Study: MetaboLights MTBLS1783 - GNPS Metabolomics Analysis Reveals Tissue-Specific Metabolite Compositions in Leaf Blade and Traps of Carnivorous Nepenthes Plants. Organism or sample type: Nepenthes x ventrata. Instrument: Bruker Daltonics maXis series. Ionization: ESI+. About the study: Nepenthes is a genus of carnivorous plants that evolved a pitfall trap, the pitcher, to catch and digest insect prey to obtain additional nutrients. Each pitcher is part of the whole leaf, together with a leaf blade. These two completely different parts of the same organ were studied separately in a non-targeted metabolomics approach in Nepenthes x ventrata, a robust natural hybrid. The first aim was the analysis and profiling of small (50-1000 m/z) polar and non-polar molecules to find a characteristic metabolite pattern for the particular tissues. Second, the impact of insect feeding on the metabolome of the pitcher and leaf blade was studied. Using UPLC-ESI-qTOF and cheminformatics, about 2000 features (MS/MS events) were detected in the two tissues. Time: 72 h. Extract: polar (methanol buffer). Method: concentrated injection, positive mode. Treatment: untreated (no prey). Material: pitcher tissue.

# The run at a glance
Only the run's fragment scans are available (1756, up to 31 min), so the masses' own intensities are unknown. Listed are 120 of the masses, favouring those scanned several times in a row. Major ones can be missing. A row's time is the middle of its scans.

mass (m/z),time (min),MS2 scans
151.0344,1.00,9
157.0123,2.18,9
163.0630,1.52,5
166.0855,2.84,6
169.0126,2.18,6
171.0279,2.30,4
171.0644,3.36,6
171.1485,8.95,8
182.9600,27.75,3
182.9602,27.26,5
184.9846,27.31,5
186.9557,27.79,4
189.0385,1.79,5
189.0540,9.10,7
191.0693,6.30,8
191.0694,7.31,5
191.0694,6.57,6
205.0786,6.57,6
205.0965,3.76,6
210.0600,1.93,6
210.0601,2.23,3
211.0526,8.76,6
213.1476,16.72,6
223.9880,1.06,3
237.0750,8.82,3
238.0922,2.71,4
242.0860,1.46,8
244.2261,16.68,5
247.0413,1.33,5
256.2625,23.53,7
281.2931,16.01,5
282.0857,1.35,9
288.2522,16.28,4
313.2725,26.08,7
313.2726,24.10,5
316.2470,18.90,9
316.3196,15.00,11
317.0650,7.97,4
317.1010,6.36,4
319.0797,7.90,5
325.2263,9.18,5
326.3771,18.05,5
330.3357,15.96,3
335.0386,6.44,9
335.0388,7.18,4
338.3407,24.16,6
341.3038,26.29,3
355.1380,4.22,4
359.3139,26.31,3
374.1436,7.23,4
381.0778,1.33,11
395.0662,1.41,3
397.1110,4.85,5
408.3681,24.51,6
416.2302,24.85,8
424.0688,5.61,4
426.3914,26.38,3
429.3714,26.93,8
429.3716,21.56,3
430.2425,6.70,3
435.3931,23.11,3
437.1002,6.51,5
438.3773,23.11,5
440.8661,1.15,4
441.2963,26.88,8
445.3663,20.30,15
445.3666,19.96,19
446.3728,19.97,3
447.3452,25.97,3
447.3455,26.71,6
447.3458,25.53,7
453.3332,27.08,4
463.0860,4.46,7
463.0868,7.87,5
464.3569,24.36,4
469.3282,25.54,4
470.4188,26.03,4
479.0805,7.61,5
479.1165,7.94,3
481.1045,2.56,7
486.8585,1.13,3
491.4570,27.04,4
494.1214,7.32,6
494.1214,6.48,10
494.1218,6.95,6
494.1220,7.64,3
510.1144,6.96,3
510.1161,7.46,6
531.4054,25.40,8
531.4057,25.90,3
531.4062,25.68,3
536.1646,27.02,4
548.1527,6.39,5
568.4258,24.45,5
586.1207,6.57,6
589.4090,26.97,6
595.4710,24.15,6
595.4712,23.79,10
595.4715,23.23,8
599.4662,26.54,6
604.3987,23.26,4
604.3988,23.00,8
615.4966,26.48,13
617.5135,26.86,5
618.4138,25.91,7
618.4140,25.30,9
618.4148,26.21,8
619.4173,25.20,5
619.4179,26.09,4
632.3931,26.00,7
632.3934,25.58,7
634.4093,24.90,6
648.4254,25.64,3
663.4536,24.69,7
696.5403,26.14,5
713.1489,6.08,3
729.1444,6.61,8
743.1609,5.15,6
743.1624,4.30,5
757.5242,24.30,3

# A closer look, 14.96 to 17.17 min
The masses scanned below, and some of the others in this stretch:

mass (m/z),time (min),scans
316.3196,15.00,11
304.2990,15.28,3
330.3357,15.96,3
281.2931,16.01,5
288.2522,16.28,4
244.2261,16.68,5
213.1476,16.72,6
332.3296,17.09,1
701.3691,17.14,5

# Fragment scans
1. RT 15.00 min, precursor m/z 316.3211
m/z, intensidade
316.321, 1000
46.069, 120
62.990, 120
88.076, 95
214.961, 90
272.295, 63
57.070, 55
Tentative composition C19H42NO2+. This scan alone may not settle the call.

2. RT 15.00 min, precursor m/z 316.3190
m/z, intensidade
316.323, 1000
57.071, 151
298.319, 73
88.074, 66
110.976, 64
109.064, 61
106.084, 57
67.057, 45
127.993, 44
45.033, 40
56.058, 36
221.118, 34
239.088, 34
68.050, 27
Low-mass fragments fit 109.064 C7H9O+, 68.050 C4H6N+, 45.033 C2H5O+.

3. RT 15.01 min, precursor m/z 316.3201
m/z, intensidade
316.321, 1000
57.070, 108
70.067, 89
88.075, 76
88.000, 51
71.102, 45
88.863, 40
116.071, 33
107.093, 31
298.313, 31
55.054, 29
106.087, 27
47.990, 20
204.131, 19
Ion C19H42NO2+, likely [M+H]+ of C19H41NO2; structure open.

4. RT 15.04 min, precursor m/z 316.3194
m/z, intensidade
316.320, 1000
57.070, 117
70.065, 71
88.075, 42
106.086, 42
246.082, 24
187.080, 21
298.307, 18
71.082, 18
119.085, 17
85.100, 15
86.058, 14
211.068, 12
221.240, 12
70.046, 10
The ion is C19H42NO2+. (p = 1.00).
Peaks:
m/z 316.320 precursor
m/z 85.100 C6H13+
m/z 57.070 C4H9+

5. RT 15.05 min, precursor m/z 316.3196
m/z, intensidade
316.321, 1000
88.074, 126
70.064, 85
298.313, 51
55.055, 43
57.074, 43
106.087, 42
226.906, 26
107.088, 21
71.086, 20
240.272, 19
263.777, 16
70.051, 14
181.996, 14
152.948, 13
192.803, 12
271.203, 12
Ion C19H42NO2+, likely [M+H]+ of C19H41NO2; structure open.

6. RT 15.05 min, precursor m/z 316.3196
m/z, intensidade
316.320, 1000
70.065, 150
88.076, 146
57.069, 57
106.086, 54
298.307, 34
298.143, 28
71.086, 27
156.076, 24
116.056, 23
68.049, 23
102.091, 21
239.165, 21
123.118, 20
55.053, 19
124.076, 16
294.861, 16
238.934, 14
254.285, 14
The ion is C19H42NO2+. (p = 0.98). Likely class: Fatty Acyls. This scan alone may not settle the call.
Peaks:
m/z 316.320 precursor
m/z 71.086 C5H11+

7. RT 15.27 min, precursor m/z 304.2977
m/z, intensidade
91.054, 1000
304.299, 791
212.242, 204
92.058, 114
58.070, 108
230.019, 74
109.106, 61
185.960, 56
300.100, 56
Ion C21H38N+, likely [M]+ of C21H38N; structure open. (p = 0.82). Likely class: Benzene and substituted derivatives. This scan alone may not settle the call.
Peaks:
m/z 304.299 precursor
m/z 91.054 C7H7+

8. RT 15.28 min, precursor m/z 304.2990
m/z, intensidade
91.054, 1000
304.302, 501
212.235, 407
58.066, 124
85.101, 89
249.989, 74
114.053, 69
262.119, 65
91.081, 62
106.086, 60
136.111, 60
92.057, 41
Low-mass fragments fit 91.054 C7H7+, 85.101 C6H13+.

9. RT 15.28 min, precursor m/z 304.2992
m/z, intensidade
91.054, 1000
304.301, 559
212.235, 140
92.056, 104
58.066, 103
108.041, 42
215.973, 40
Ion C21H38N+, likely [M]+ of C21H38N; structure open. (p = 0.84). Likely class: Benzene and substituted derivatives. This scan alone may not settle the call.
Peaks:
m/z 304.301 precursor
m/z 91.054 C7H7+

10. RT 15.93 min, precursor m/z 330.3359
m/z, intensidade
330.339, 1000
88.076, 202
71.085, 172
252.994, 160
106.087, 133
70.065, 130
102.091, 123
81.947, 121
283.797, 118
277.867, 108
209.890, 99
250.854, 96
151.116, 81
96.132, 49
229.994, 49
Low-mass fragments fit 102.091 C5H12NO+, 88.076 C4H10NO+, 70.065 C4H8N+.

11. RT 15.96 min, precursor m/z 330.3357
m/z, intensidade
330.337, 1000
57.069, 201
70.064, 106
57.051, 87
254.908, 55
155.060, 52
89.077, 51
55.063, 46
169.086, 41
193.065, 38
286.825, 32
Tentative composition C20H44NO2+.

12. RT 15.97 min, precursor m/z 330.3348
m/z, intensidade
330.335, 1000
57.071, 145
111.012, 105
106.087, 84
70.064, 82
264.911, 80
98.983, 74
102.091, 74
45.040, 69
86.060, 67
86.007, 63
Tentative composition C20H44NO2+. (p = 0.74).
Chance of each structure:
2-[hexadecyl(2-hydroxyethyl)amino]ethanol, CCCCCCCCCCCCCCCCN(CCO)CCO as [M+H]+ 0.32
eicosanoate, CCCCCCCCCCCCCCCCCCCC(=O)O as [M+NH4]+ 0.10
not listed 0.58
Peaks:
m/z 330.335 precursor
m/z 106.087 C4H12NO2+
m/z 102.091 C5H12NO+
m/z 86.060 C4H8NO+
m/z 70.064 C4H8N+
m/z 57.071 C4H9+

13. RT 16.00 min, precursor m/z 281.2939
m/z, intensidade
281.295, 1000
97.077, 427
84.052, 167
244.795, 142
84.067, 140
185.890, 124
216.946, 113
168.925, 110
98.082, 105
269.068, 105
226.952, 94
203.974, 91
The ion is C18H37N2+. This scan alone may not settle the call.

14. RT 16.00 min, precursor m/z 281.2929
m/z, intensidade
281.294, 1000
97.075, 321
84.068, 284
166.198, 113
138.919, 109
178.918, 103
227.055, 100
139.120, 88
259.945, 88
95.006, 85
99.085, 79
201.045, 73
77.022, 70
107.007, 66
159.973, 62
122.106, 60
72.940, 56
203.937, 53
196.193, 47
Tentative composition C18H37N2+. This scan alone may not settle the call.

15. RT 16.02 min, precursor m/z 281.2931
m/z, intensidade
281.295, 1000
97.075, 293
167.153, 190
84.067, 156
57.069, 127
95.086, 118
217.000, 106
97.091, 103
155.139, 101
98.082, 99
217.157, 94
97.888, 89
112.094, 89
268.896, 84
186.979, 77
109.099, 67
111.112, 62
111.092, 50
Tentative composition C18H37N2+. This scan alone may not settle the call.

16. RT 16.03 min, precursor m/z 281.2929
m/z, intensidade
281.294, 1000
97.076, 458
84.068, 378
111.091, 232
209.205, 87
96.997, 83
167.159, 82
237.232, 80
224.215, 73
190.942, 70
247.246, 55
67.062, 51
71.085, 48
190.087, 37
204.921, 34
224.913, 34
Ion C18H37N2+, likely [M+H]+ of C18H36N2; structure open. This scan alone may not settle the call. (p = 0.76).
Chance of each structure for C18H36N2 [M+H]+:
2-pentadecyl-4,5-dihydro-1H-imidazole, CCCCCCCCCCCCCCCC1=NCCN1 0.35
not listed 0.65
Peaks:
m/z 281.294 precursor
m/z 237.232 C15H29N2+ (loss of C3H8)
m/z 111.091 C6H11N2+
m/z 97.076 C5H9N2+
m/z 71.085 C5H11+

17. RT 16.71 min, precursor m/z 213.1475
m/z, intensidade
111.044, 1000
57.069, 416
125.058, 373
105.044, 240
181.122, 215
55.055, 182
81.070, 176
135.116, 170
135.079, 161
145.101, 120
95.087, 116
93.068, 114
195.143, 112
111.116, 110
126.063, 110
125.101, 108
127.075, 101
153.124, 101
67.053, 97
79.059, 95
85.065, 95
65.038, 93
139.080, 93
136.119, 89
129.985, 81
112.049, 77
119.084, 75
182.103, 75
Ion C12H21O3+, likely [M+H]+ of C12H20O3; structure open. (p = 0.89).
Peaks:
m/z 181.122 C11H17O2+ (loss of CH4O)
m/z 145.101 C11H13+
m/z 135.116 C10H15+ (loss of C2H6O3)
m/z 127.075 C7H11O2+ (loss of C5H10O)
m/z 111.116 C8H15+
m/z 111.044 C6H7O2+
m/z 85.065 C5H9O+
m/z 81.070 C6H9+
m/z 67.053 C5H7+
m/z 65.038 C5H5+
m/z 57.069 C4H9+

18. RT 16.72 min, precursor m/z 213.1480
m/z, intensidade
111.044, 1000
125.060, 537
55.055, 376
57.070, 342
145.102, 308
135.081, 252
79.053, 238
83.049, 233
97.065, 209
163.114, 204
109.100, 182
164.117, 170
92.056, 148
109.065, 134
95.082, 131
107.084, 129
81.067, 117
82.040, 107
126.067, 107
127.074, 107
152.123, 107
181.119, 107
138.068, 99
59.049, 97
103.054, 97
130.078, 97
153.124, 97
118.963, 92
Ion C12H21O3+, likely [M+H]+ of C12H20O3; structure open. (p = 0.89).
Peaks:
m/z 125.060 C7H9O2+ (loss of C5H12O)
m/z 111.044 C6H7O2+
m/z 109.100 C8H13+
m/z 109.065 C7H9O+
m/z 103.054 C8H7+
m/z 97.065 C6H9O+
m/z 83.049 C5H7O+
m/z 79.053 C6H7+
m/z 59.049 C3H7O+
m/z 57.070 C4H9+
m/z 55.055 C4H7+

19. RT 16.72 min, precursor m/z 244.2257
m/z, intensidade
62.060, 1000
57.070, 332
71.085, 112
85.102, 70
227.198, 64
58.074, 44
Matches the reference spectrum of N-lauroylethanolamine. Formula C14H29NO2, ion [M+H]+, structure CCCCCCCCCCCC(=O)NCCO. Chain, branch and double-bond positions are not determined. Class: Organic nitrogen compounds > Organonitrogen compounds.
Peaks:
m/z 71.085 C5H11+
m/z 62.060 C2H8NO+
m/z 57.070 C4H9+

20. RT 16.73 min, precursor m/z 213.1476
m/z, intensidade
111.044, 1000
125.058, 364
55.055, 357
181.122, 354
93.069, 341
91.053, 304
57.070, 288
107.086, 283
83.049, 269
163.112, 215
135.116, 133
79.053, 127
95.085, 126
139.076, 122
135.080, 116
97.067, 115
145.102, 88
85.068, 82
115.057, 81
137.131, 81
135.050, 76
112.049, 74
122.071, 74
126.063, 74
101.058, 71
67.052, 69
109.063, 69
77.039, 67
Ion C12H21O3+, likely [M+H]+ of C12H20O3; structure open. This scan alone may not settle the call. (p = 0.84).
Peaks:
m/z 181.122 C11H17O2+ (loss of CH4O)
m/z 163.112 C11H15O+
m/z 135.116 C10H15+ (loss of C2H6O3)
m/z 135.080 C9H11O+
m/z 111.044 C6H7O2+
m/z 107.086 C8H11+
m/z 95.085 C7H11+
m/z 93.069 C7H9+
m/z 83.049 C5H7O+
m/z 77.039 C6H5+
m/z 57.070 C4H9+
m/z 55.055 C4H7+

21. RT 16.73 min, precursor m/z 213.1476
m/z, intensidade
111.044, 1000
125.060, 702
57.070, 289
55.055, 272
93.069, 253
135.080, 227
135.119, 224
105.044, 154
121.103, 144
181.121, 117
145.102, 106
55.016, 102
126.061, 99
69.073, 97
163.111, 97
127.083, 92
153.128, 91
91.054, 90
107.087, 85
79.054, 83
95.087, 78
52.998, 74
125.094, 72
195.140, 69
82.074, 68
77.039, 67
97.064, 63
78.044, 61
Ion C12H21O3+, likely [M+H]+ of C12H20O3; structure open. (p = 0.92).
Peaks:
m/z 181.121 C11H17O2+ (loss of CH4O)
m/z 163.111 C11H15O+
m/z 153.128 C10H17O+ (loss of C2H4O2)
m/z 145.102 C11H13+
m/z 135.080 C9H11O+
m/z 125.060 C7H9O2+ (loss of C5H12O)
m/z 111.044 C6H7O2+
m/z 93.069 C7H9+
m/z 91.054 C7H7+
m/z 79.054 C6H7+
m/z 77.039 C6H5+
m/z 57.070 C4H9+
m/z 55.055 C4H7+

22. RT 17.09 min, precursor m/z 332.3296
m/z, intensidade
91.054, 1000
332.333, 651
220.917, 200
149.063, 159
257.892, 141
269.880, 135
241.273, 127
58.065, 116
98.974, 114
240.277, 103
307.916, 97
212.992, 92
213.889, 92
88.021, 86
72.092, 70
Low-mass fragments fit 91.054 C7H7+, 58.065 C3H8N+.

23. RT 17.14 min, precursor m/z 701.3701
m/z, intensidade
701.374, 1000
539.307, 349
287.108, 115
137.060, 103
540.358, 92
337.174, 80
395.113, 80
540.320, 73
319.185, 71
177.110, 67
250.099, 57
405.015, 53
No annotation.

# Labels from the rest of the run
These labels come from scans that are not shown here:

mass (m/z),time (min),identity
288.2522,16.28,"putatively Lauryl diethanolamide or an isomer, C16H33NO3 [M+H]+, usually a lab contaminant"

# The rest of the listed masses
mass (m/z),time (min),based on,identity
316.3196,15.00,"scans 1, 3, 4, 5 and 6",probably C19H41NO2 [M+H]+
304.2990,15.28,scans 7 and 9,probably C21H38N [M]+
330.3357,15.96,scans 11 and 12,tentatively C20H44NO2+
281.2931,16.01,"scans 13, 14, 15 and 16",probably C18H36N2 [M+H]+
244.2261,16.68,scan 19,"putatively N-lauroylethanolamine or an isomer, C14H29NO2 [M+H]+"
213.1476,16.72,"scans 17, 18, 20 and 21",probably C12H20O3 [M+H]+
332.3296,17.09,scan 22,unknown
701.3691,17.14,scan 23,unknown